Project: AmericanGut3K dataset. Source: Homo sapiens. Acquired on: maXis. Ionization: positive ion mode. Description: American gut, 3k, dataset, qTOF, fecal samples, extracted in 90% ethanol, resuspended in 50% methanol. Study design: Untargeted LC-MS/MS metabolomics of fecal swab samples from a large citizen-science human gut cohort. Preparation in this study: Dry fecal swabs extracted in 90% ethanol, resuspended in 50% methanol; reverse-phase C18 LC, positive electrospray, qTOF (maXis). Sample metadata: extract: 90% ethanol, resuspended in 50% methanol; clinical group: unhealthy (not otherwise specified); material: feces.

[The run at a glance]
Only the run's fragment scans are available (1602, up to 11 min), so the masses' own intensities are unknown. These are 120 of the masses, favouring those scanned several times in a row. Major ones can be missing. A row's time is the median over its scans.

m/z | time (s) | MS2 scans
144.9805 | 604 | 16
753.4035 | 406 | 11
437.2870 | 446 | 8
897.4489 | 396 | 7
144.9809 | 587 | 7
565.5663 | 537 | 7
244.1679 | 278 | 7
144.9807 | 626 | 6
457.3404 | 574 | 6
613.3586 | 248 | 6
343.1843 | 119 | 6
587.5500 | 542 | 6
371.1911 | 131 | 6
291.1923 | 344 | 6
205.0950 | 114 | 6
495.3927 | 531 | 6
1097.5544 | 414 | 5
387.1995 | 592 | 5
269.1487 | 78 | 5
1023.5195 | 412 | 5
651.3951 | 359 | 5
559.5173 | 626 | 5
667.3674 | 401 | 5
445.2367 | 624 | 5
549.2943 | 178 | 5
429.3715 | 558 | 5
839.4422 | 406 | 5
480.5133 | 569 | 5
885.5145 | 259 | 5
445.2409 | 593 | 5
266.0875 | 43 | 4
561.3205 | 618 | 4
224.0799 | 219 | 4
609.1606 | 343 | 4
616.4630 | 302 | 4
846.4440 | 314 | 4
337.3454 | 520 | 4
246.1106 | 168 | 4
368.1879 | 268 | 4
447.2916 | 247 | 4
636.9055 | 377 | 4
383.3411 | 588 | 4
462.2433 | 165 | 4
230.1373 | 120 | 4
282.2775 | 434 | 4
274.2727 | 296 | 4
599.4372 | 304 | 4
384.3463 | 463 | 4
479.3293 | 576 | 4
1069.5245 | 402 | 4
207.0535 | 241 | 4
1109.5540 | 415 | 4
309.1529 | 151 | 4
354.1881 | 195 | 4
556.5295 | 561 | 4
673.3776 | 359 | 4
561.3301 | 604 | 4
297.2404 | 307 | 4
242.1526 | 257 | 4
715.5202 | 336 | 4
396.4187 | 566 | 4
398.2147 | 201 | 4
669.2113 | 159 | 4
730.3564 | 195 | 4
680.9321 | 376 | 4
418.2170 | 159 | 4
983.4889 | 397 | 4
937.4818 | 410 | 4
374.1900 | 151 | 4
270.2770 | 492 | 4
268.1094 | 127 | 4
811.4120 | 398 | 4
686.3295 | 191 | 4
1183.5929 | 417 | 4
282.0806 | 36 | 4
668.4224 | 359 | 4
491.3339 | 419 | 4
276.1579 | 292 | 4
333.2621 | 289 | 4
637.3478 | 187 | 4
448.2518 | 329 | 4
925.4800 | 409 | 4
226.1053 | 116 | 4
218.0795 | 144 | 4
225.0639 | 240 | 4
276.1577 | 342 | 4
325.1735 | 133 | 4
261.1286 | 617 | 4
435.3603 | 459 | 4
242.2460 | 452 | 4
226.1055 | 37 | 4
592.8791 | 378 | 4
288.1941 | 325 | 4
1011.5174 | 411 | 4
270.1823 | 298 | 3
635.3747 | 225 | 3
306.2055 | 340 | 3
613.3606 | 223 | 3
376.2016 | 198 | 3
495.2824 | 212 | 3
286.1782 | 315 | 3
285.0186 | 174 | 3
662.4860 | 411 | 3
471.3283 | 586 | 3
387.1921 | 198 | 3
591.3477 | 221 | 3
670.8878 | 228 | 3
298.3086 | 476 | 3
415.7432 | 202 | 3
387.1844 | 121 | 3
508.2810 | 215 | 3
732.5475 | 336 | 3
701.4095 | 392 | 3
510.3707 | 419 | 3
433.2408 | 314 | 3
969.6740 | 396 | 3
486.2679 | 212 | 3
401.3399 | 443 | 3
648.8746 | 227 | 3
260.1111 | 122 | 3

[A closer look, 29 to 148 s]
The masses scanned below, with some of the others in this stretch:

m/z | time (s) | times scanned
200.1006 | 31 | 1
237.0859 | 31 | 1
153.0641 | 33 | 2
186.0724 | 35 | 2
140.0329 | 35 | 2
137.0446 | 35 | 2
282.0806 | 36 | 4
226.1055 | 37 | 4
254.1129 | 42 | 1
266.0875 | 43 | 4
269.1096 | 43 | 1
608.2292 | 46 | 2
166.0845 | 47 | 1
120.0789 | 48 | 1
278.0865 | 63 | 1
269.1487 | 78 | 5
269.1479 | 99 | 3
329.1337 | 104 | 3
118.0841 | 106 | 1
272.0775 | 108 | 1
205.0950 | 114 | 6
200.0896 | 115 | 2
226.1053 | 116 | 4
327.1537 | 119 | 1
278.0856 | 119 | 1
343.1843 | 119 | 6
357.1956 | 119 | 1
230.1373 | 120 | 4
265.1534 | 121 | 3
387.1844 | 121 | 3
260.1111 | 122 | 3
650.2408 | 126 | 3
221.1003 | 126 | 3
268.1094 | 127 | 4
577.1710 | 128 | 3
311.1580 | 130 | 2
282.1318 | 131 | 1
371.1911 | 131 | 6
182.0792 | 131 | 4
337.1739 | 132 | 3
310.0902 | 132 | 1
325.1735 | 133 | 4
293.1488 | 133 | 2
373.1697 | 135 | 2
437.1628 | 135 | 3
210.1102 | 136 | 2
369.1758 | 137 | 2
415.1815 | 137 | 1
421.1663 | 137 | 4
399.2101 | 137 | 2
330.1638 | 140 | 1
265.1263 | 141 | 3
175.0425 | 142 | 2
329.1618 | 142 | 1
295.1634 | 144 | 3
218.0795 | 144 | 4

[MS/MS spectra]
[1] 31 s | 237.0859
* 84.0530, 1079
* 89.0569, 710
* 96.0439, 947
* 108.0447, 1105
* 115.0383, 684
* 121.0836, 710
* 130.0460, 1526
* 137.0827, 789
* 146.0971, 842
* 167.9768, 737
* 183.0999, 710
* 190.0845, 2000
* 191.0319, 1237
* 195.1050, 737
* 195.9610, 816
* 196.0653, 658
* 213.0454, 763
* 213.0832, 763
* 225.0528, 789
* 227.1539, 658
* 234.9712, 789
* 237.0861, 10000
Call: Best ion formula, uncertain: C11H13N2O4+. The call may need more than this one scan.

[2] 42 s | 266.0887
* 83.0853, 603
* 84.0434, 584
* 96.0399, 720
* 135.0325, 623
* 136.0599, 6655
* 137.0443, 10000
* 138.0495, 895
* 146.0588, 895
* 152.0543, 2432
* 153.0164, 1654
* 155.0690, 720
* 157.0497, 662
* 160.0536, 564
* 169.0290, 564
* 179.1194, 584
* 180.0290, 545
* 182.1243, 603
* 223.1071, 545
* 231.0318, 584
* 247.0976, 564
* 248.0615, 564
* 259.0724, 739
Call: Low-mass fragments fit 84.0434 C4H6NO+, 83.0853 C6H11+.

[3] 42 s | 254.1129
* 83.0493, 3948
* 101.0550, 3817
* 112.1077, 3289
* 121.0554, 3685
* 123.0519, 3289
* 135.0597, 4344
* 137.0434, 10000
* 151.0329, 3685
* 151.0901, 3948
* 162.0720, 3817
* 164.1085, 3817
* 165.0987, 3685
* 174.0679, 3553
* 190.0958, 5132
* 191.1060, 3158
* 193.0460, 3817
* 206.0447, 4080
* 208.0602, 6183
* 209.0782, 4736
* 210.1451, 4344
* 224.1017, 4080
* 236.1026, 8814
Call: Mass differences fit H2O to 236.1026, CH2O to 224.1017, CH2O2 + H2O to 190.0958. Formula candidates: C11H16N3O4+ 0.72. The first would be C11H15N3O4 as [M+H]+. If C11H16N3O4+: assigned product ions: 236.1026 C11H14N3O3+, 224.1017 C10H14N3O3+, 208.0602 C10H10NO4+, 190.0958 C10H12N3O+, 83.0493 C5H7O+.

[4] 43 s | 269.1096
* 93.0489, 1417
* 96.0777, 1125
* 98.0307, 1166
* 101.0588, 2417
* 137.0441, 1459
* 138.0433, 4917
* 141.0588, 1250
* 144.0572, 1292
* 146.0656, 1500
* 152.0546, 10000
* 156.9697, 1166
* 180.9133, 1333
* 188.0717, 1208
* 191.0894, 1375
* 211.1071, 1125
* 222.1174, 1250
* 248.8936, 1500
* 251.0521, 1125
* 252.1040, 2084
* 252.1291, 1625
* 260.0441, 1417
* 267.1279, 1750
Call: Best ion formula, uncertain: C10H18N2NaO5+. This ion alone may not settle the call. Confidence 0.64.
Peaks: 96.0777 C4H11NNa+ (loss of C6H7NO5); 101.0588 C5H9O2+ (loss of C5H9N2NaO3); 137.0441 C4H9O5+ (loss of C6H9N2Na); 144.0572 C10H8O+•; 152.0546 C4H10NO5+ (loss of C6H8NNa); 211.1071 C10H15N2O3+

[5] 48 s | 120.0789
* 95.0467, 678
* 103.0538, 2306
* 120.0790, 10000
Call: Best ion formula, uncertain: C6H11NNa+. This scan alone may not settle the call.

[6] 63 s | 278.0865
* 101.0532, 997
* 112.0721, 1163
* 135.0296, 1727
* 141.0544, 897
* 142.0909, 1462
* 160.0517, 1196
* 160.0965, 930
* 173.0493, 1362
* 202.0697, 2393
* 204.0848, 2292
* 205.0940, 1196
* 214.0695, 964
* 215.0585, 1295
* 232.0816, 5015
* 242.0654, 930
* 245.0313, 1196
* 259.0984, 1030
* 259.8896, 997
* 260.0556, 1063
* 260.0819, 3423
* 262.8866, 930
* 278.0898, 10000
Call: Mass differences fit 2 H2O to 242.0654, CH2O2 to 232.0816, CH2O2 + H2O to 214.0695, C2H2O3 to 204.0848.

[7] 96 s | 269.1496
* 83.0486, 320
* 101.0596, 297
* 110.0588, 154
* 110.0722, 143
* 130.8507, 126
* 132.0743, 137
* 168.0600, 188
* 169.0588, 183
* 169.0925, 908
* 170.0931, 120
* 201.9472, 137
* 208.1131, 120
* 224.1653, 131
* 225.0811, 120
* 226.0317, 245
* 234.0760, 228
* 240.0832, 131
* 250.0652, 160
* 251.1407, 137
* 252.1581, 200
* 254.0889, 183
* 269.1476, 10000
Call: Best ion formula, uncertain: C13H21N2O4+.

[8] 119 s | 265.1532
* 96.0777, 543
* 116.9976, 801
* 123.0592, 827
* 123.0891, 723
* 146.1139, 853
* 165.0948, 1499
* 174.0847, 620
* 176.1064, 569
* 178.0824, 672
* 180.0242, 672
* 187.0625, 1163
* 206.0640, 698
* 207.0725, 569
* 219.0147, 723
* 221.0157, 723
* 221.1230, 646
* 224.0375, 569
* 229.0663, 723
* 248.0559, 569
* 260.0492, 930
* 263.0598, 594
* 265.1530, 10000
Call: Best ion formula, uncertain: C14H21N2O3+. This scan alone may not settle the call.

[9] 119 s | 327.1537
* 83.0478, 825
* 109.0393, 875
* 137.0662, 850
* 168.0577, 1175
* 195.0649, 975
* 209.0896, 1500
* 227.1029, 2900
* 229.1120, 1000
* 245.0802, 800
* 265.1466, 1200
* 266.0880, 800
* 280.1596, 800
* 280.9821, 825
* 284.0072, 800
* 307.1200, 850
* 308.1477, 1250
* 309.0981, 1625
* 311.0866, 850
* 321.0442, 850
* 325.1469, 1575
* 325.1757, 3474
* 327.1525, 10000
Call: Low-mass fragments fit 109.0393 C5H5N2O+.

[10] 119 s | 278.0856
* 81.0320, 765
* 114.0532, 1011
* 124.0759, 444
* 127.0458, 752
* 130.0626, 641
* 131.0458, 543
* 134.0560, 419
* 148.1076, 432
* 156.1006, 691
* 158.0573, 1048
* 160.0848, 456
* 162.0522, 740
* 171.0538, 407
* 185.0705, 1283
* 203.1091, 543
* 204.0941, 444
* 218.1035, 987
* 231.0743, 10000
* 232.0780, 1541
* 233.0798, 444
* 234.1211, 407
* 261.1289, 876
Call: Formula candidates: C10H16NO8+ 0.12.

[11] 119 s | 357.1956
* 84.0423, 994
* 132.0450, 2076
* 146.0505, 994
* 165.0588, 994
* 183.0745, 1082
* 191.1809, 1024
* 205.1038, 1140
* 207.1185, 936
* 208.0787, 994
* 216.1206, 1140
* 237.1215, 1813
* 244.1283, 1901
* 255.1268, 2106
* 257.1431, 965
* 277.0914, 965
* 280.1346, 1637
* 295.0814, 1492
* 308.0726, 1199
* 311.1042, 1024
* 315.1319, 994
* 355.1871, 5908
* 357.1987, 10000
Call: No confident match or formula.

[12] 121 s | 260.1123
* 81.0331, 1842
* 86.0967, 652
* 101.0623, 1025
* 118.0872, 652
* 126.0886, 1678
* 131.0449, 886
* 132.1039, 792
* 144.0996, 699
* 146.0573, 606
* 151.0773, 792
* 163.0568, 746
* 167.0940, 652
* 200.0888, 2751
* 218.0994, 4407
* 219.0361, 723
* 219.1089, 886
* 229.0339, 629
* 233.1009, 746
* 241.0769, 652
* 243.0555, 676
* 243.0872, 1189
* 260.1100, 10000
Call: Mass differences fit HCN to 233.1009. Low-mass fragments fit 86.0967 C5H12N+.

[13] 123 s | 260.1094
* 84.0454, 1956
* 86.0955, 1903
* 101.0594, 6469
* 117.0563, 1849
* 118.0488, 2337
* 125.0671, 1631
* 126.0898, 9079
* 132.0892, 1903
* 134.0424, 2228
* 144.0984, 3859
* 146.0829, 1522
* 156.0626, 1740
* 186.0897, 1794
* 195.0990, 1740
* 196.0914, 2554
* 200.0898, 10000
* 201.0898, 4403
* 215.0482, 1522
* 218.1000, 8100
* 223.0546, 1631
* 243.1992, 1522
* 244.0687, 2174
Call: Low-mass fragments fit 118.0488 C4H8NO3+, 86.0955 C5H12N+.

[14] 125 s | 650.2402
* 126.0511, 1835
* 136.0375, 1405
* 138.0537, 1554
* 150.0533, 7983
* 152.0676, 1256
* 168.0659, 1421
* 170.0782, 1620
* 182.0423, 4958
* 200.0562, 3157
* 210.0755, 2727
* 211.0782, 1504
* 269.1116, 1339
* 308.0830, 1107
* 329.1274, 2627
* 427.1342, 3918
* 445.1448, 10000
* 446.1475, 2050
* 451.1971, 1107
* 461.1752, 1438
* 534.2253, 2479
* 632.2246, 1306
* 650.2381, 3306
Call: Best ion formula, uncertain: C26H40N3O16+. Confidence 0.63.
Peaks: 138.0537 C7H8NO2+; 168.0659 C8H10NO3+; 200.0562 C8H10NO5+; 210.0755 C10H12NO4+; 269.1116 C12H17N2O5+; 329.1274 C21H17N2O2+; 427.1342 C18H23N2O10+; 445.1448 C18H25N2O11+; 451.1971 C23H31O9+ (loss of C3H9N3O7); 461.1752 C19H29N2O11+ (loss of C7H11NO5); 632.2246 C26H38N3O15+ (loss of H2O); 650.2381 precursor

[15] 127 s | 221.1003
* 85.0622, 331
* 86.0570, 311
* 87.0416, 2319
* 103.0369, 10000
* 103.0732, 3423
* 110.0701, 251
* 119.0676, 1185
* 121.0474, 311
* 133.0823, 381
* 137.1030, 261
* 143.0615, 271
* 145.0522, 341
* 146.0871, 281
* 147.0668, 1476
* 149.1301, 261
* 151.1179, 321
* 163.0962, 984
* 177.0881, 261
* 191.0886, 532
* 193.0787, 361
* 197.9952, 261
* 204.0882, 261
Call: Best ion formula, uncertain: C9H17O6+. The call may need more than this one scan. Some main peaks are unassigned, so the spectrum may be mixed.

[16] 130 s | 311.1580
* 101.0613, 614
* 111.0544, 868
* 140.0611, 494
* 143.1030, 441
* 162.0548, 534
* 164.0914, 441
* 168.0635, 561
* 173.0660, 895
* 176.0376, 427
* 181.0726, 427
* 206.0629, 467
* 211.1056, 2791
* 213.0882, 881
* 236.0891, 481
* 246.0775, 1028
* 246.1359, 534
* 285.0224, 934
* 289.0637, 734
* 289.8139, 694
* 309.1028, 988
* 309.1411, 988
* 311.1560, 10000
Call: Low-mass fragments fit 111.0544 C5H7N2O+.

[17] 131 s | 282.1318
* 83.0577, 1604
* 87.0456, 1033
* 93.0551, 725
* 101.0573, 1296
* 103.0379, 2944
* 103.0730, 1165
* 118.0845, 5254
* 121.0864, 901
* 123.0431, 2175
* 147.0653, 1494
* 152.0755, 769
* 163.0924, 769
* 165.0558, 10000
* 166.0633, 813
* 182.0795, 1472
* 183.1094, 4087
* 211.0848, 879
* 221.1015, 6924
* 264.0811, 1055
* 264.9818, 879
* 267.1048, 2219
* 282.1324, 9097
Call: Best ion formula, uncertain: C14H20NO5+. This scan alone may not settle the call.

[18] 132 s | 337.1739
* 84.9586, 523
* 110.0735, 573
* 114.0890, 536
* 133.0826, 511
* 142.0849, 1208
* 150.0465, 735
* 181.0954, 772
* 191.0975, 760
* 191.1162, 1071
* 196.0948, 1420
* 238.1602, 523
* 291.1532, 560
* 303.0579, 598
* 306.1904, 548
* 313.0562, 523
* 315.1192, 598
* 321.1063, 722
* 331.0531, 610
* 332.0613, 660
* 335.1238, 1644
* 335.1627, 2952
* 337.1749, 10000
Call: Mass differences fit C6H10O4 to 191.1162.

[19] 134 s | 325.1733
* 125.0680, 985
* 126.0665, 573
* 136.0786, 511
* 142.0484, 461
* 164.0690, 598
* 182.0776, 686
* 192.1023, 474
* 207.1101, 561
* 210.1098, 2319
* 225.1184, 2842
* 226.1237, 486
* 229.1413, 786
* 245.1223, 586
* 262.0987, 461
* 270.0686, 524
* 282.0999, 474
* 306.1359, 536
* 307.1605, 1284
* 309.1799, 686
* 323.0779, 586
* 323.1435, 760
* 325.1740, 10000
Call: Best ion formula, uncertain: C14H26N2NaO5+.

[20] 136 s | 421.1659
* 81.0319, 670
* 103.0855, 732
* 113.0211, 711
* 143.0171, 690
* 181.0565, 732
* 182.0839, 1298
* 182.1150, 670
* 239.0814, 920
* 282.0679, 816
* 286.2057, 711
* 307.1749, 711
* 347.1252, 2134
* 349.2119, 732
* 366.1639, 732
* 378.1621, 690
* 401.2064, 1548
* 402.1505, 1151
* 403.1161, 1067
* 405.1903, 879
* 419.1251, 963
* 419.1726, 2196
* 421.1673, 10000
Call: Low-mass fragments fit 103.0855 C4H11N2O+.

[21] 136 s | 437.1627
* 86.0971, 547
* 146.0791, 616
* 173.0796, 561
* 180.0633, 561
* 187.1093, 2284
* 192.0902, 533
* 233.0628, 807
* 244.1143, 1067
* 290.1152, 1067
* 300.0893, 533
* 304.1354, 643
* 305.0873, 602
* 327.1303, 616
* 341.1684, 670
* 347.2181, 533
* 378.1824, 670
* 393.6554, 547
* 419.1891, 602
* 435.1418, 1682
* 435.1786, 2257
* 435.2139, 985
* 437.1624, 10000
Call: Low-mass fragments fit 86.0971 C5H12N+.

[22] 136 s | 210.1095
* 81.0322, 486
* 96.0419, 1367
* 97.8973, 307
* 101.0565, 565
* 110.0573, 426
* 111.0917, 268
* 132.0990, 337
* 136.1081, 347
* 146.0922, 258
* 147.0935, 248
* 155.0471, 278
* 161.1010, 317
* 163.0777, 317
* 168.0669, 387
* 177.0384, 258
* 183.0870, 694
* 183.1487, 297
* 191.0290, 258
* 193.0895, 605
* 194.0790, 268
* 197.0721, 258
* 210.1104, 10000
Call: Mass differences fit CH2O2 + H2O to 146.0922, C2H2O3 to 136.1081.

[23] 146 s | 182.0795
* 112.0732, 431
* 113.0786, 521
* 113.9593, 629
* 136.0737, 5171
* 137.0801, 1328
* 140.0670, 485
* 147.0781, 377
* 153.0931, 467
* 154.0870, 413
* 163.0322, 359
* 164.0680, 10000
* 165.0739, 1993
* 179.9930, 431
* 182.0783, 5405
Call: Mass differences fit H2O to 164.0680, CH2O2 to 136.0737. Formula candidates: C7H13NNaO3+ 0.12.

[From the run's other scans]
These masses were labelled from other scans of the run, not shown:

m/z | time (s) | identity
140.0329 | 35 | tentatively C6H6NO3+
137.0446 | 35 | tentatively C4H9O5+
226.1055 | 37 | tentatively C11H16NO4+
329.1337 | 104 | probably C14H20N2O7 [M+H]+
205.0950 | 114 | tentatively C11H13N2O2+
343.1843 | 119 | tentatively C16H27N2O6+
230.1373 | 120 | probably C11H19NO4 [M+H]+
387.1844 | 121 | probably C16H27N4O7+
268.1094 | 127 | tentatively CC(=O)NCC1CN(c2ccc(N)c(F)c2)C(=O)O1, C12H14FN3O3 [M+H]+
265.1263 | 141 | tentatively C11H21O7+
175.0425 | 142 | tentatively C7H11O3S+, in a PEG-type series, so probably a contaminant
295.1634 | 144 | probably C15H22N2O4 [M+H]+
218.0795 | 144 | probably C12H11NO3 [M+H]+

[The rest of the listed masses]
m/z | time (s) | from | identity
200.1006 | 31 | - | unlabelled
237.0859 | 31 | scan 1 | tentatively C11H13N2O4+
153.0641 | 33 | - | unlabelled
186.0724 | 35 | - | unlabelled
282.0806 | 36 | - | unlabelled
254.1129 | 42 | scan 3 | unlabelled
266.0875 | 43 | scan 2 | unlabelled
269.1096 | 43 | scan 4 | tentatively C10H18N2NaO5+
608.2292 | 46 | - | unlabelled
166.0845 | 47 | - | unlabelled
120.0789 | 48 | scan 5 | tentatively C6H11NNa+
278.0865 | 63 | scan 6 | unlabelled
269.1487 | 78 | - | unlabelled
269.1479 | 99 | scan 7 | tentatively C13H21N2O4+
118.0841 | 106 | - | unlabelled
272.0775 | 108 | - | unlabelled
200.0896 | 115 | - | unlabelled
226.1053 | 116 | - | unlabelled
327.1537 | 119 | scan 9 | unlabelled
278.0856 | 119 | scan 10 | unlabelled
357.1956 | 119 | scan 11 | unlabelled
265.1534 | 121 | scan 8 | tentatively C14H21N2O3+
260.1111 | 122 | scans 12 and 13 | unlabelled
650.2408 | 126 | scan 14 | tentatively C26H40N3O16+
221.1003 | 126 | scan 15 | tentatively C9H17O6+ (the spectrum may be mixed)
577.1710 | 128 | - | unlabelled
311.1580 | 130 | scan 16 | unlabelled
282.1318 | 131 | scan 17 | tentatively C14H20NO5+
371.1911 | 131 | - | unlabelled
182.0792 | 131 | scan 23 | unlabelled
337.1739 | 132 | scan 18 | unlabelled
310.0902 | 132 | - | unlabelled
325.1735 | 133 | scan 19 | tentatively C14H26N2NaO5+
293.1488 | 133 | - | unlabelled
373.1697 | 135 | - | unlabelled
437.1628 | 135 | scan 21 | unlabelled
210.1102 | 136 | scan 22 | unlabelled
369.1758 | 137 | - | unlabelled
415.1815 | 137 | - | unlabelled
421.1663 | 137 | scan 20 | unlabelled
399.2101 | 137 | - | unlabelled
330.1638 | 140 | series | probably an ethoxylated polymer, in a series 44.026 Da apart in neutral mass
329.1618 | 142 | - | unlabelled